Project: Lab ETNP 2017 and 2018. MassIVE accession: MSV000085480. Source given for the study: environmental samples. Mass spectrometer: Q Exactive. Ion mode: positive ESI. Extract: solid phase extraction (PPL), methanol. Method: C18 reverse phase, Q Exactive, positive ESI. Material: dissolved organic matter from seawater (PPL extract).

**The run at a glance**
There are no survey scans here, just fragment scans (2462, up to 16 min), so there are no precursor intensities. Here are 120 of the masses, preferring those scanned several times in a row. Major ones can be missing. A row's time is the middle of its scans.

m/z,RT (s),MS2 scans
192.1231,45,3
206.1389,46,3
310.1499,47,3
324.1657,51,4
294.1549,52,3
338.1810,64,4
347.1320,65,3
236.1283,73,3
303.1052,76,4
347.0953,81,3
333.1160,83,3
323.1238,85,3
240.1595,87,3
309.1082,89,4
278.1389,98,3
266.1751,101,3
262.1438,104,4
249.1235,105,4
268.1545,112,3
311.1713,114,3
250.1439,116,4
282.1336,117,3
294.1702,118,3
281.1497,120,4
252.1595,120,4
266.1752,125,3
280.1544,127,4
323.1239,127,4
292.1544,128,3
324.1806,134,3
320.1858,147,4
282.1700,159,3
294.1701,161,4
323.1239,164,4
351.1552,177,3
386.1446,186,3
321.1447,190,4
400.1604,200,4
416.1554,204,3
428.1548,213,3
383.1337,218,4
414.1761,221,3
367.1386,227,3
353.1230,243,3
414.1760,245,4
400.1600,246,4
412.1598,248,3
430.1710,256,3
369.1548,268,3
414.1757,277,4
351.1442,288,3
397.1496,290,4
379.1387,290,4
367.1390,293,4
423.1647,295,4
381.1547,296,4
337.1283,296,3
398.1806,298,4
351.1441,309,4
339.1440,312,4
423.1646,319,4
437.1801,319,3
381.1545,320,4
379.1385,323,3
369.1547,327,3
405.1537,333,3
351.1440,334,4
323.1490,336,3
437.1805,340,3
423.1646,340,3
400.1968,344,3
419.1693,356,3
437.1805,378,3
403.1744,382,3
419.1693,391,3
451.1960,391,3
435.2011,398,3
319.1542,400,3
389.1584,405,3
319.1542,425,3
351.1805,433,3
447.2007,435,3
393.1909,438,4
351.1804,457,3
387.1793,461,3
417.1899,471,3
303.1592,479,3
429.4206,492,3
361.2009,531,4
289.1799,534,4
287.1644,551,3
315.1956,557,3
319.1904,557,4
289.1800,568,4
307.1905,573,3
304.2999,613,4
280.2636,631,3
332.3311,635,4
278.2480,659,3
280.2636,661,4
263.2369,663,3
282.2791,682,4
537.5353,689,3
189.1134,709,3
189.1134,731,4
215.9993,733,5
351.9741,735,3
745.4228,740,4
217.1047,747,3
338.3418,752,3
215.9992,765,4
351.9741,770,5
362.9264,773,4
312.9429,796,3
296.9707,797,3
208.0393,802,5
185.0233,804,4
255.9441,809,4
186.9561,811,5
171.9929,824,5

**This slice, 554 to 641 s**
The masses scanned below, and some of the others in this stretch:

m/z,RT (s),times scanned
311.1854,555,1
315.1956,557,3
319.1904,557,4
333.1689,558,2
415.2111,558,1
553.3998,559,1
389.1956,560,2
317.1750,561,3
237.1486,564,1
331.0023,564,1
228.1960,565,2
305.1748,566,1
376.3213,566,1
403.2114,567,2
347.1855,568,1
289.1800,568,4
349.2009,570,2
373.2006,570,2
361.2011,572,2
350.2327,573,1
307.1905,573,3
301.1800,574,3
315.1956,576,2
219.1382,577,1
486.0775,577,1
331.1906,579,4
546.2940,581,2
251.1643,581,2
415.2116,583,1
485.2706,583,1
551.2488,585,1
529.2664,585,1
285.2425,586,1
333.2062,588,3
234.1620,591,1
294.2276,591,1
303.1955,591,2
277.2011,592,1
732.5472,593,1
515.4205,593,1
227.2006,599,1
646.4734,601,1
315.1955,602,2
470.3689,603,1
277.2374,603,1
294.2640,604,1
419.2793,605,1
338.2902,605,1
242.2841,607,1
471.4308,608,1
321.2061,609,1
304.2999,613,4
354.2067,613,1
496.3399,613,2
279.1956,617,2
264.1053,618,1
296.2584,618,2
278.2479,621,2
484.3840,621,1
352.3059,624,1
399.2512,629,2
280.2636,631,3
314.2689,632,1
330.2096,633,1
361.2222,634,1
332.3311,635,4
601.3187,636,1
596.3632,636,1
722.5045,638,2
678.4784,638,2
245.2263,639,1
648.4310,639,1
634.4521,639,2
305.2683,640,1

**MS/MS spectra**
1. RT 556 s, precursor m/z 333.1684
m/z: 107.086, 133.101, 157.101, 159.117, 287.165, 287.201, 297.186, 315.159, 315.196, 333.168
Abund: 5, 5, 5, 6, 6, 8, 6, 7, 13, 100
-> Ion formula C19H25O5+; adduct and structure open. This scan alone may not settle the call. Confidence 0.93.
Peak formulas, by exact mass: 107.086 C8H11+ | 133.101 C10H13+ | 157.101 C12H13+ | 159.117 C12H15+ | 315.159 C19H23O4+ | 333.168 precursor

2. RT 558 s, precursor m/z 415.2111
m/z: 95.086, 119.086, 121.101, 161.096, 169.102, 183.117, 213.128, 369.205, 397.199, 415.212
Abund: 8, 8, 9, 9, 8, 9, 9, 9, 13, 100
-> Tentative composition C24H31O6+. Confidence 0.84.
Peak formulas, by exact mass: 95.086 C7H11+ | 119.086 C9H11+ | 121.101 C9H13+ | 161.096 C11H13O+ | 169.102 C13H13+ | 183.117 C14H15+ | 213.128 C15H17O+ | 415.212 precursor

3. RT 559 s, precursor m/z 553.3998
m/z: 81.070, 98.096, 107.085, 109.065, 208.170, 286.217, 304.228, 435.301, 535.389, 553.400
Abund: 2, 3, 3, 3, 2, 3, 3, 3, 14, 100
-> Likely formula C34H52N2O4 ([M+H]+, ion C34H53N2O4+). Confidence 0.83.
Peak formulas, by exact mass: 81.070 C6H9+ | 98.096 C6H12N+ | 107.085 C8H11+ | 109.065 C7H9O+ | 208.170 C13H22NO+ | 286.217 C19H28NO+ | 304.228 C19H30NO2+ | 435.301 C28H39N2O2+ | 535.389 C34H51N2O3+ | 553.400 precursor

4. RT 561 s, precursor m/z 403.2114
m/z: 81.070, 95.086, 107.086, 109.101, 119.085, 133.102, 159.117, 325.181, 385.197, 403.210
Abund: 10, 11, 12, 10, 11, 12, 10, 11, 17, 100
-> Likely formula C23H30O6 ([M+H]+, ion C23H31O6+). Confidence 0.71.
Chance of each structure for C23H30O6 [M+H]+: COC1=C(C(C)C)C2CC=C(C)C3OC(=O)CC3C(=O)C(C)=CCC2(C)OC1=O (in silico), p=11% | none of these, p=89%
Peak formulas, by exact mass: 81.070 C6H9+ | 95.086 C7H11+ | 107.086 C8H11+ | 109.101 C8H13+ | 119.085 C9H11+ | 133.102 C10H13+ | 159.117 C12H15+ | 325.181 C21H25O3+ | 403.210 precursor

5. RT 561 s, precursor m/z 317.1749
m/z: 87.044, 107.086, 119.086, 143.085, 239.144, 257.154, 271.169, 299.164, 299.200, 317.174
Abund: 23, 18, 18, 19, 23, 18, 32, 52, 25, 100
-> Likely formula C19H24O4 ([M+H]+, ion C19H25O4+). Confidence 0.71.
Chance of each structure for C19H24O4 [M+H]+: CC1=C2C=C3CCC4C(C)(C)OC(=O)CC4(C)C3CC2OC1=O, p=6% | gibberellin A9, C=C1CC23CC1CCC2C12CCCC(C)(C(=O)O1)C2C3C(=O)O, p=4% | none of these, p=90%
Peak formulas, by exact mass: 87.044 C4H7O2+ | 107.086 C8H11+ | 119.086 C9H11+ | 143.085 C11H11+ | 239.144 C17H19O+ | 257.154 C17H21O2+ | 271.169 C18H23O2+ | 299.164 C19H23O3+ | 317.174 precursor

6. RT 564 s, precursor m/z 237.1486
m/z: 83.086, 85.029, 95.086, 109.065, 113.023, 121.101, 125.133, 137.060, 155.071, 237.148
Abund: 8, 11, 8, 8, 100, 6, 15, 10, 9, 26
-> Ion formula C14H21O3+; adduct and structure open. Confidence 1.00.
Peak formulas, by exact mass: 83.086 C6H11+ | 85.029 C4H5O2+ | 95.086 C7H11+ | 109.065 C7H9O+ | 113.023 C5H5O3+ | 121.101 C9H13+ | 125.133 C9H17+ | 137.060 C8H9O2+ | 155.071 C8H11O3+ | 237.148 precursor

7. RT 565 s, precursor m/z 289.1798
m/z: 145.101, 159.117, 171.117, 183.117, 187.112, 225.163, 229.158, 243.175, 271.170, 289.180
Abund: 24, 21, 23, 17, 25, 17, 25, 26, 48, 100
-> Ion formula C18H25O3+; adduct and structure open. Confidence 1.00.
Peak formulas, by exact mass: 145.101 C11H13+ | 159.117 C12H15+ | 171.117 C13H15+ | 183.117 C14H15+ | 187.112 C13H15O+ | 225.163 C17H21+ | 229.158 C16H21O+ | 243.175 C17H23O+ | 271.170 C18H23O2+ | 289.180 precursor

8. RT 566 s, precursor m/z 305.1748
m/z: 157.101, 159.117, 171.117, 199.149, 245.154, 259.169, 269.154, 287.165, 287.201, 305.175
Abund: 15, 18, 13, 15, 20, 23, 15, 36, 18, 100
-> Ion formula C18H25O4+; adduct and structure open. Confidence 1.00.
Chance of each structure for C18H24O4 [M+H]+: C=C1CCC(C2CC(=O)OC2=O)C(=O)CCC2C1CC2(C)C, p=32% | none of these, p=68%
Peak formulas, by exact mass: 157.101 C12H13+ | 159.117 C12H15+ | 171.117 C13H15+ | 199.149 C15H19+ | 245.154 C16H21O2+ | 259.169 C17H23O2+ | 269.154 C18H21O2+ | 287.165 C18H23O3+ | 305.175 precursor

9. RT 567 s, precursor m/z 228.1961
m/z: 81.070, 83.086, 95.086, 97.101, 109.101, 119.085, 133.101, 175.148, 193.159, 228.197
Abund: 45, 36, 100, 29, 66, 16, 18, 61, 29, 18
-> Ion formula C13H26NO2+; adduct and structure open. Confidence 1.00.
Peak formulas, by exact mass: 81.070 C6H9+ | 83.086 C6H11+ | 95.086 C7H11+ | 97.101 C7H13+ | 109.101 C8H13+ | 119.085 C9H11+ | 133.101 C10H13+ | 175.148 C13H19+ | 193.159 C13H21O+ | 228.197 precursor

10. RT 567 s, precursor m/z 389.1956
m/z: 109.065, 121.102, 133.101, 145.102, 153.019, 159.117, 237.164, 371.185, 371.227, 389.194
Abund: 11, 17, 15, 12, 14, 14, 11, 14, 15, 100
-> Ion formula C22H29O6+; adduct and structure open. Confidence 1.00.
Peak formulas, by exact mass: 109.065 C7H9O+ | 121.102 C9H13+ | 133.101 C10H13+ | 145.102 C11H13+ | 153.019 C7H5O4+ | 159.117 C12H15+ | 237.164 C18H21+ | 371.185 C22H27O5+ | 389.194 precursor

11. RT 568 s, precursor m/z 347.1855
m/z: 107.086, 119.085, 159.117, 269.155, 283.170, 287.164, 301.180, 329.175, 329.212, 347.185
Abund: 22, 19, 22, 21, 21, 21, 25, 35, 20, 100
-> Ion formula C20H27O5+; adduct and structure open. Confidence 0.99.
Peak formulas, by exact mass: 107.086 C8H11+ | 119.085 C9H11+ | 159.117 C12H15+ | 269.155 C18H21O2+ | 283.170 C19H23O2+ | 287.164 C18H23O3+ | 301.180 C19H25O3+ | 329.175 C20H25O4+ | 347.185 precursor

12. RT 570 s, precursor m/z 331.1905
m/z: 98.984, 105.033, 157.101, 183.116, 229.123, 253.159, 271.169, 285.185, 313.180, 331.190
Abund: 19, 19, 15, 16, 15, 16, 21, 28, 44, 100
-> Ion formula C20H27O4+; adduct and structure open. Confidence 1.00.
Peak formulas, by exact mass: 105.033 C7H5O+ | 157.101 C12H13+ | 183.116 C14H15+ | 229.123 C15H17O2+ | 253.159 C18H21O+ | 271.169 C18H23O2+ | 285.185 C19H25O2+ | 313.180 C20H25O3+ | 331.190 precursor

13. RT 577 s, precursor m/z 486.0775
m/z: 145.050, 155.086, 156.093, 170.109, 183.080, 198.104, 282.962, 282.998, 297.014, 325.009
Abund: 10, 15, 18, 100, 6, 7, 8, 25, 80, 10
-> Losses from the precursor: C8H13NO5 to 282.998. Fragments with one fitting formula: 155.086 C12H11+, 145.050 C6H9O4+. Candidate ion formulas, none certain: C24H21ClNO6S+, score 0.09.

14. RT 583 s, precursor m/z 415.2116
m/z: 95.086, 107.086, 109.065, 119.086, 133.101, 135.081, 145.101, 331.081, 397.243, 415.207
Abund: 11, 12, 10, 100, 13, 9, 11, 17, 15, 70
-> Candidate ion formulas, none certain: C24H31O6+, score 0.64. If C24H31O6+: fragments: 145.101 C11H13+, 135.081 C9H11O+, 133.101 C10H13+, 119.086 C9H11+, 109.065 C7H9O+, 107.086 C8H11+, 95.086 C7H11+.

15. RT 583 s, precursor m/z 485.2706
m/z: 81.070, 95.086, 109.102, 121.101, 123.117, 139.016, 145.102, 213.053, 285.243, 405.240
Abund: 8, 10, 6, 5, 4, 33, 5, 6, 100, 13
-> Fragments with one fitting formula: 109.102 C8H13+, 95.086 C7H11+, 81.070 C6H9+.

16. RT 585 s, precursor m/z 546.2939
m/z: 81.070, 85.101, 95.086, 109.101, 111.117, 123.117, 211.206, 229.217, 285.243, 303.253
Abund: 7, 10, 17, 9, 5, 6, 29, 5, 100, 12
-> A weak lead: SQMG 14:0, C23H44O11S, [M+NH4]+. Confidence 0.67.
Peak formulas, by exact mass: 81.070 C6H9+ | 85.101 C6H13+ | 95.086 C7H11+ | 109.101 C8H13+ | 111.117 C8H15+ | 123.117 C9H15+ | 211.206 C14H27O+ | 229.217 C14H29O2+ | 285.243 C17H33O3+ | 303.253 C17H35O4+

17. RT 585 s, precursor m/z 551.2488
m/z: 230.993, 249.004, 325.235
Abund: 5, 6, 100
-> Elutes with scan 16, and together they fit one molecule, C23H44O11S, as [M+NH4]+ there and [M+Na]+ here. Likely the lipid SQMG 14:0 (C23H44O11S, [M+Na]+). Confidence 0.78.
Peak formulas, by exact mass: 249.004 C6H10NaO7S+ | 325.235 C17H34NaO4+

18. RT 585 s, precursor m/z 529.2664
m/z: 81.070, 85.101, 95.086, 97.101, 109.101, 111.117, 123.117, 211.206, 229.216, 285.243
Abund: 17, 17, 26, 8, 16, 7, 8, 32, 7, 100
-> Comes out with scan 17, and together they fit one molecule, C23H44O11S, as [M+Na]+ there and [M+H]+ here. Likely the lipid SQMG 14:0 (C23H44O11S, [M+H]+). Confidence 0.80.
Peak formulas, by exact mass: 81.070 C6H9+ | 85.101 C6H13+ | 95.086 C7H11+ | 97.101 C7H13+ | 109.101 C8H13+ | 111.117 C8H15+ | 123.117 C9H15+ | 211.206 C14H27O+ | 229.216 C14H29O2+ | 285.243 C17H33O3+

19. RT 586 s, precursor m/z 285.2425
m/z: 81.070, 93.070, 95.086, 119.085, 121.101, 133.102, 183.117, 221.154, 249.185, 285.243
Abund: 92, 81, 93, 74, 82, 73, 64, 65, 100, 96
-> Tentative composition C17H33O3+. Confidence 0.79.
Peak formulas, by exact mass: 81.070 C6H9+ | 93.070 C7H9+ | 95.086 C7H11+ | 119.085 C9H11+ | 121.101 C9H13+ | 133.102 C10H13+ | 285.243 precursor

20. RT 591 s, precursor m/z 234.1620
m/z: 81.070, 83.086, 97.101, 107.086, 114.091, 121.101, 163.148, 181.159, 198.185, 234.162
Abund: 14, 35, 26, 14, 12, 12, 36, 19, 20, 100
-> Tentative composition C12H25ClNO+. Confidence 0.79.
Peak formulas, by exact mass: 81.070 C6H9+ | 83.086 C6H11+ | 97.101 C7H13+ | 107.086 C8H11+ | 114.091 C6H12NO+ | 121.101 C9H13+ | 198.185 C12H24NO+ | 234.162 precursor

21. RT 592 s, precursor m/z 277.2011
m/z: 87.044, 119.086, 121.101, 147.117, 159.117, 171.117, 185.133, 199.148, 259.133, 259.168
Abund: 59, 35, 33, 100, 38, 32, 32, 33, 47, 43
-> Likely formula C14H28O5 ([M+H]+, ion C14H29O5+). This scan alone may not settle the call. Confidence 0.92.
Peak formulas, by exact mass: 87.044 C4H7O2+ | 119.086 C9H11+ | 121.101 C9H13+ | 147.117 C11H15+ | 159.117 C12H15+

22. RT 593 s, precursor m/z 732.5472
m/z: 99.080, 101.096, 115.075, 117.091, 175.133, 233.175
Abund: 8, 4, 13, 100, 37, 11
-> [M+NH4]+ of C36H74O13, probably PPG (12), CC(O)COC(C)COC(C)COC(C)COC(C)COC(C)COC(C)COC(C)COC(C)COC(C)COC(C)COC(C)CO. Confidence 0.88.
Chance of each structure for C36H74O13 [M+NH4]+: PPG (12), CC(O)COC(C)COC(C)COC(C)COC(C)COC(C)COC(C)COC(C)COC(C)COC(C)COC(C)COC(C)CO, p=88% | none of these, p=12%
Peak formulas, by exact mass: 99.080 C6H11O+ | 101.096 C6H13O+ | 115.075 C6H11O2+ | 117.091 C6H13O2+ | 175.133 C9H19O3+ | 233.175 C12H25O4+

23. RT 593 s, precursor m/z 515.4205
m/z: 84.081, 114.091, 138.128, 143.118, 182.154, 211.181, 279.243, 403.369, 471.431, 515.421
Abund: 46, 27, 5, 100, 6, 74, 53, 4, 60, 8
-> Likely formula C32H54N2O3 ([M+H]+, ion C32H55N2O3+). Confidence 0.87.
Peak formulas, by exact mass: 84.081 C5H10N+ | 114.091 C6H12NO+ | 138.128 C9H16N+ | 143.118 C7H15N2O+ | 182.154 C11H20NO+ | 211.181 C12H23N2O+ | 279.243 C17H31N2O+ | 403.369 C26H47N2O+ | 471.431 C31H55N2O+ | 515.421 precursor

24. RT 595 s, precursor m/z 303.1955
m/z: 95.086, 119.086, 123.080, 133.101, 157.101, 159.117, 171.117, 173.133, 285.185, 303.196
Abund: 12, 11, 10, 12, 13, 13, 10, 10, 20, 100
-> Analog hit: 7-hydroxy-10-(hydroxymethyl)-4,8,11,15-tetramethylbicyclo[11.2.0]pentadeca-4,8,14-trien-6-one | CC1=CC(=O)C(O)C(C)=CC(CO)C(C)CC2C=C(C)C2CC1 | [M+H-H2O]+ | delta +1.9793 | +O -CH2. Ion formula C19H27O3+. The link is tentative.
Peak formulas, by exact mass: 95.086 C7H11+ | 119.086 C9H11+ | 123.080 C8H11O+ | 133.101 C10H13+ | 157.101 C12H13+ | 159.117 C12H15+ | 171.117 C13H15+ | 173.133 C13H17+ | 285.185 C19H25O2+ | 303.196 precursor

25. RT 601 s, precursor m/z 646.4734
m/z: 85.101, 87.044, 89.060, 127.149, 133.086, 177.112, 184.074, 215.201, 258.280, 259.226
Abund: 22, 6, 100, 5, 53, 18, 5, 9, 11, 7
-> Likely formula C31H64O12 ([M+NH4]+, ion C31H68NO12+). Confidence 0.94. Likely class: Organooxygen compounds.
Chance of each structure for C31H64O12 [M+NH4]+: CCCCCCCCCOCCOCCOCCOCCOCCOCCOCCOCCOCCOCCOCCO, p=27% | none of these, p=73%
Peak formulas, by exact mass: 85.101 C6H13+ | 87.044 C4H7O2+ | 89.060 C4H9O2+ | 127.149 C9H19+ | 133.086 C6H13O3+ | 177.112 C8H17O4+ | 215.201 C13H27O2+ | 258.280 C16H36NO+ | 259.226 C15H31O3+

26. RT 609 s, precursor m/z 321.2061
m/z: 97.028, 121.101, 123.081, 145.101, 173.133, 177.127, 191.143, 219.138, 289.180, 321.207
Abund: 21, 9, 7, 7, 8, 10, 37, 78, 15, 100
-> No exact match. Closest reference: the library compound, CC(C(=O)O)=C1CCC2(C)CCC(=O)C(C)C2C1=O ([M+H]+ 265.1434), shifted by +56.0626 (+C4H8). That gives C19H28O4 ([M+H]+). The link is tentative.
Peak formulas, by exact mass: 121.101 C9H13+ | 123.081 C8H11O+ | 145.101 C11H13+ | 173.133 C13H17+ | 177.127 C12H17O+ | 191.143 C13H19O+ | 219.138 C14H19O2+ | 321.207 precursor

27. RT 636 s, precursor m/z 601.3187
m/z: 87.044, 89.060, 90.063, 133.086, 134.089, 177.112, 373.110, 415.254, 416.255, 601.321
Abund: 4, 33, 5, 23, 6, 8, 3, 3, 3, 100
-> Likely formula C28H50O12 ([M+Na]+, ion C28H50NaO12+). Confidence 0.92. Likely class: Saccharolipids. This ion alone may not settle the call.
Peak formulas, by exact mass: 87.044 C4H7O2+ | 89.060 C4H9O2+ | 133.086 C6H13O3+ | 177.112 C8H17O4+ | 373.110 C14H22NaO10+ | 415.254 C18H39O10+ | 601.321 precursor

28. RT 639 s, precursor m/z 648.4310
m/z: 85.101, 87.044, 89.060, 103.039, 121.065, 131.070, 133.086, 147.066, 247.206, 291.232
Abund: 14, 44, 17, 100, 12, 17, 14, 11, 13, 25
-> Level 3: related to the [M+NH4]+ ion of Nonoxynol-9, CCCCCCCCCc1ccc(OCCOCCOCCOCCOCCOCCOCCOCCOCCO)cc1, with +O -H2 (+13.9793 Da). Formula C33H58O11, [M+NH4]+. The link is tentative.
Peak formulas, by exact mass: 85.101 C6H13+ | 87.044 C4H7O2+ | 89.060 C4H9O2+ | 103.039 C4H7O3+ | 121.065 C8H9O+ | 131.070 C6H11O3+ | 133.086 C6H13O3+ | 147.066 C6H11O4+ | 247.206 C17H27O+ | 291.232 C19H31O2+

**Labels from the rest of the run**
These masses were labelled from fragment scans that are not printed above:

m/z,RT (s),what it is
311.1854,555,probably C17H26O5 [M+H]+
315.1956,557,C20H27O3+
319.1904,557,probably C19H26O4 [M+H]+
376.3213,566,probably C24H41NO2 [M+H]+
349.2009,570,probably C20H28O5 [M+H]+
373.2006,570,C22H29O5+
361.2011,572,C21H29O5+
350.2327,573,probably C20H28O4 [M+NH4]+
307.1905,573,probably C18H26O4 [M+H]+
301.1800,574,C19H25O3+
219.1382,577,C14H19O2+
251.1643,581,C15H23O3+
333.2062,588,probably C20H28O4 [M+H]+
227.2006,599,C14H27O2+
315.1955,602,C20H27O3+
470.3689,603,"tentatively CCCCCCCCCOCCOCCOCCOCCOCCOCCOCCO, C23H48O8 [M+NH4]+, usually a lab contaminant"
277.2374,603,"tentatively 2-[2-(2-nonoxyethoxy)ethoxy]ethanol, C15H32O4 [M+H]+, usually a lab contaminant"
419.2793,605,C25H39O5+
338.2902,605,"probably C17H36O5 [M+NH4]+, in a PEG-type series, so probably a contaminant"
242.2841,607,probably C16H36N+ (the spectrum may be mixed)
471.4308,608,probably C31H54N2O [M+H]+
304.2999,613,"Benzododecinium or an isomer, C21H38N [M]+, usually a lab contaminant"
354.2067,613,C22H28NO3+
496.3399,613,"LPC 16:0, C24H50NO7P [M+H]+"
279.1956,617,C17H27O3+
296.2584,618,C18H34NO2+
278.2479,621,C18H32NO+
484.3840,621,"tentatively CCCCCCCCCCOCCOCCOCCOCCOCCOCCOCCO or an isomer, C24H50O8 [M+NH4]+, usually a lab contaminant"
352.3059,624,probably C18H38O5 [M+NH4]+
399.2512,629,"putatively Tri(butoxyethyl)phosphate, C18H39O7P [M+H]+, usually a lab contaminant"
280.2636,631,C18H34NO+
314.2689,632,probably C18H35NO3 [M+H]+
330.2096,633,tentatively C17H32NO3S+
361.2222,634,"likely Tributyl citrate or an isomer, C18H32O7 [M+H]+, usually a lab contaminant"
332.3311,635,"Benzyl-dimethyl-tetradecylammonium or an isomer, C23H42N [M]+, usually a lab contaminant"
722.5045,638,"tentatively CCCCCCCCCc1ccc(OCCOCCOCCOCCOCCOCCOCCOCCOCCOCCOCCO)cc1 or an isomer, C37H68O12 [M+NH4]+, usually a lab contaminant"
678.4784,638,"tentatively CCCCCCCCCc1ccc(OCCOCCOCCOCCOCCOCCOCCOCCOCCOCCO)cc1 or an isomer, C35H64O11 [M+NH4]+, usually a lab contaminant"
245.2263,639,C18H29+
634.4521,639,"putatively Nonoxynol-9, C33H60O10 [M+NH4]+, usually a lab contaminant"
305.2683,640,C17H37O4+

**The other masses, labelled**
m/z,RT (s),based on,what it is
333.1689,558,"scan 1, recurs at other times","probably C19H25O5+ (perhaps background, or a peak's tail)"
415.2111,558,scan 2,tentatively C24H31O6+
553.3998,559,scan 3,probably C34H52N2O4 [M+H]+
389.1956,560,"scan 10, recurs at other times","C22H29O6+ (perhaps background, or a peak's tail)"
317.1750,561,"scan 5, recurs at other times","probably C19H24O4 [M+H]+ (perhaps background, or a peak's tail)"
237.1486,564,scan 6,C14H21O3+
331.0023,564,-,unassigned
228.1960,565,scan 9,C13H26NO2+
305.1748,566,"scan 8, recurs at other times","C18H25O4+ (perhaps background, or a peak's tail)"
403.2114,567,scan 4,probably C23H30O6 [M+H]+
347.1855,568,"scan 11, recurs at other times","C20H27O5+ (perhaps background, or a peak's tail)"
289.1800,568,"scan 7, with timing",probably [M+H-H2O]+ of the molecule that gives 307.1905 (C18H26O4)
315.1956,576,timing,probably [M+H-H2O]+ of the molecule that gives 350.2327 (C20H28O4)
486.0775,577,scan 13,unassigned
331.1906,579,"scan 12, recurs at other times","C20H27O4+ (perhaps background, or a peak's tail)"
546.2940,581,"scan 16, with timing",probably [M+NH4]+ of the molecule that gives 529.2664 (likely SQMG 14:0)
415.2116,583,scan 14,unassigned
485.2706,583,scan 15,unassigned
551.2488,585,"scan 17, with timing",probably [M+Na]+ of the molecule that gives 529.2664 (likely SQMG 14:0)
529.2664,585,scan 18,"likely SQMG 14:0, C23H44O11S [M+H]+"
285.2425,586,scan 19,tentatively C17H33O3+
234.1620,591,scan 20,tentatively C12H25ClNO+
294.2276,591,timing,probably [M+NH4]+ of the molecule that gives 277.2011 (C14H28O5)
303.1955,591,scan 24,C19H27O3+
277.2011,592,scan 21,probably C14H28O5 [M+H]+
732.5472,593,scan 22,"likely PPG (12), C36H74O13 [M+NH4]+, usually a lab contaminant"
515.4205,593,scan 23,probably C32H54N2O3 [M+H]+
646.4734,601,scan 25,probably C31H64O12 [M+NH4]+
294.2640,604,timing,"probably [M+NH4]+ of the molecule that gives 277.2374 (tentatively 2-[2-(2-nonoxyethoxy)ethoxy]ethanol), usually a lab contaminant"
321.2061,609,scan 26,probably C19H28O4 [M+H]+
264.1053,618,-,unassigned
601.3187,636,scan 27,probably C28H50O12 [M+Na]+
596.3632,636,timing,probably [M+NH4]+ of the molecule that gives 601.3187 (C28H50O12)
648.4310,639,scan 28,probably C33H58O11 [M+NH4]+

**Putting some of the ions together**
- At 573 s, 2 masses probably come from one molecule, C20H28O4: 350.2327 [M+NH4]+ and 315.1956 [M+H-H2O]+.
- At 573 s, 2 masses probably come from one molecule, C18H26O4: 307.1905 [M+H]+ and 289.1800 [M+H-H2O]+.
- At 585 s, 3 masses probably come from one molecule, likely SQMG 14:0 (C23H44O11S): 529.2664 [M+H]+, 551.2488 [M+Na]+ and 546.2940 [M+NH4]+.
- At 592 s, 2 masses probably come from one molecule, C14H28O5: 277.2011 [M+H]+ and 294.2276 [M+NH4]+.
- At 603 s, 2 masses probably come from one molecule, tentatively 2-[2-(2-nonoxyethoxy)ethoxy]ethanol (C15H32O4), usually a lab contaminant: 277.2374 [M+H]+ and 294.2640 [M+NH4]+.
- At 636 s, 2 masses probably come from one molecule, C28H50O12: 601.3187 [M+Na]+ and 596.3632 [M+NH4]+.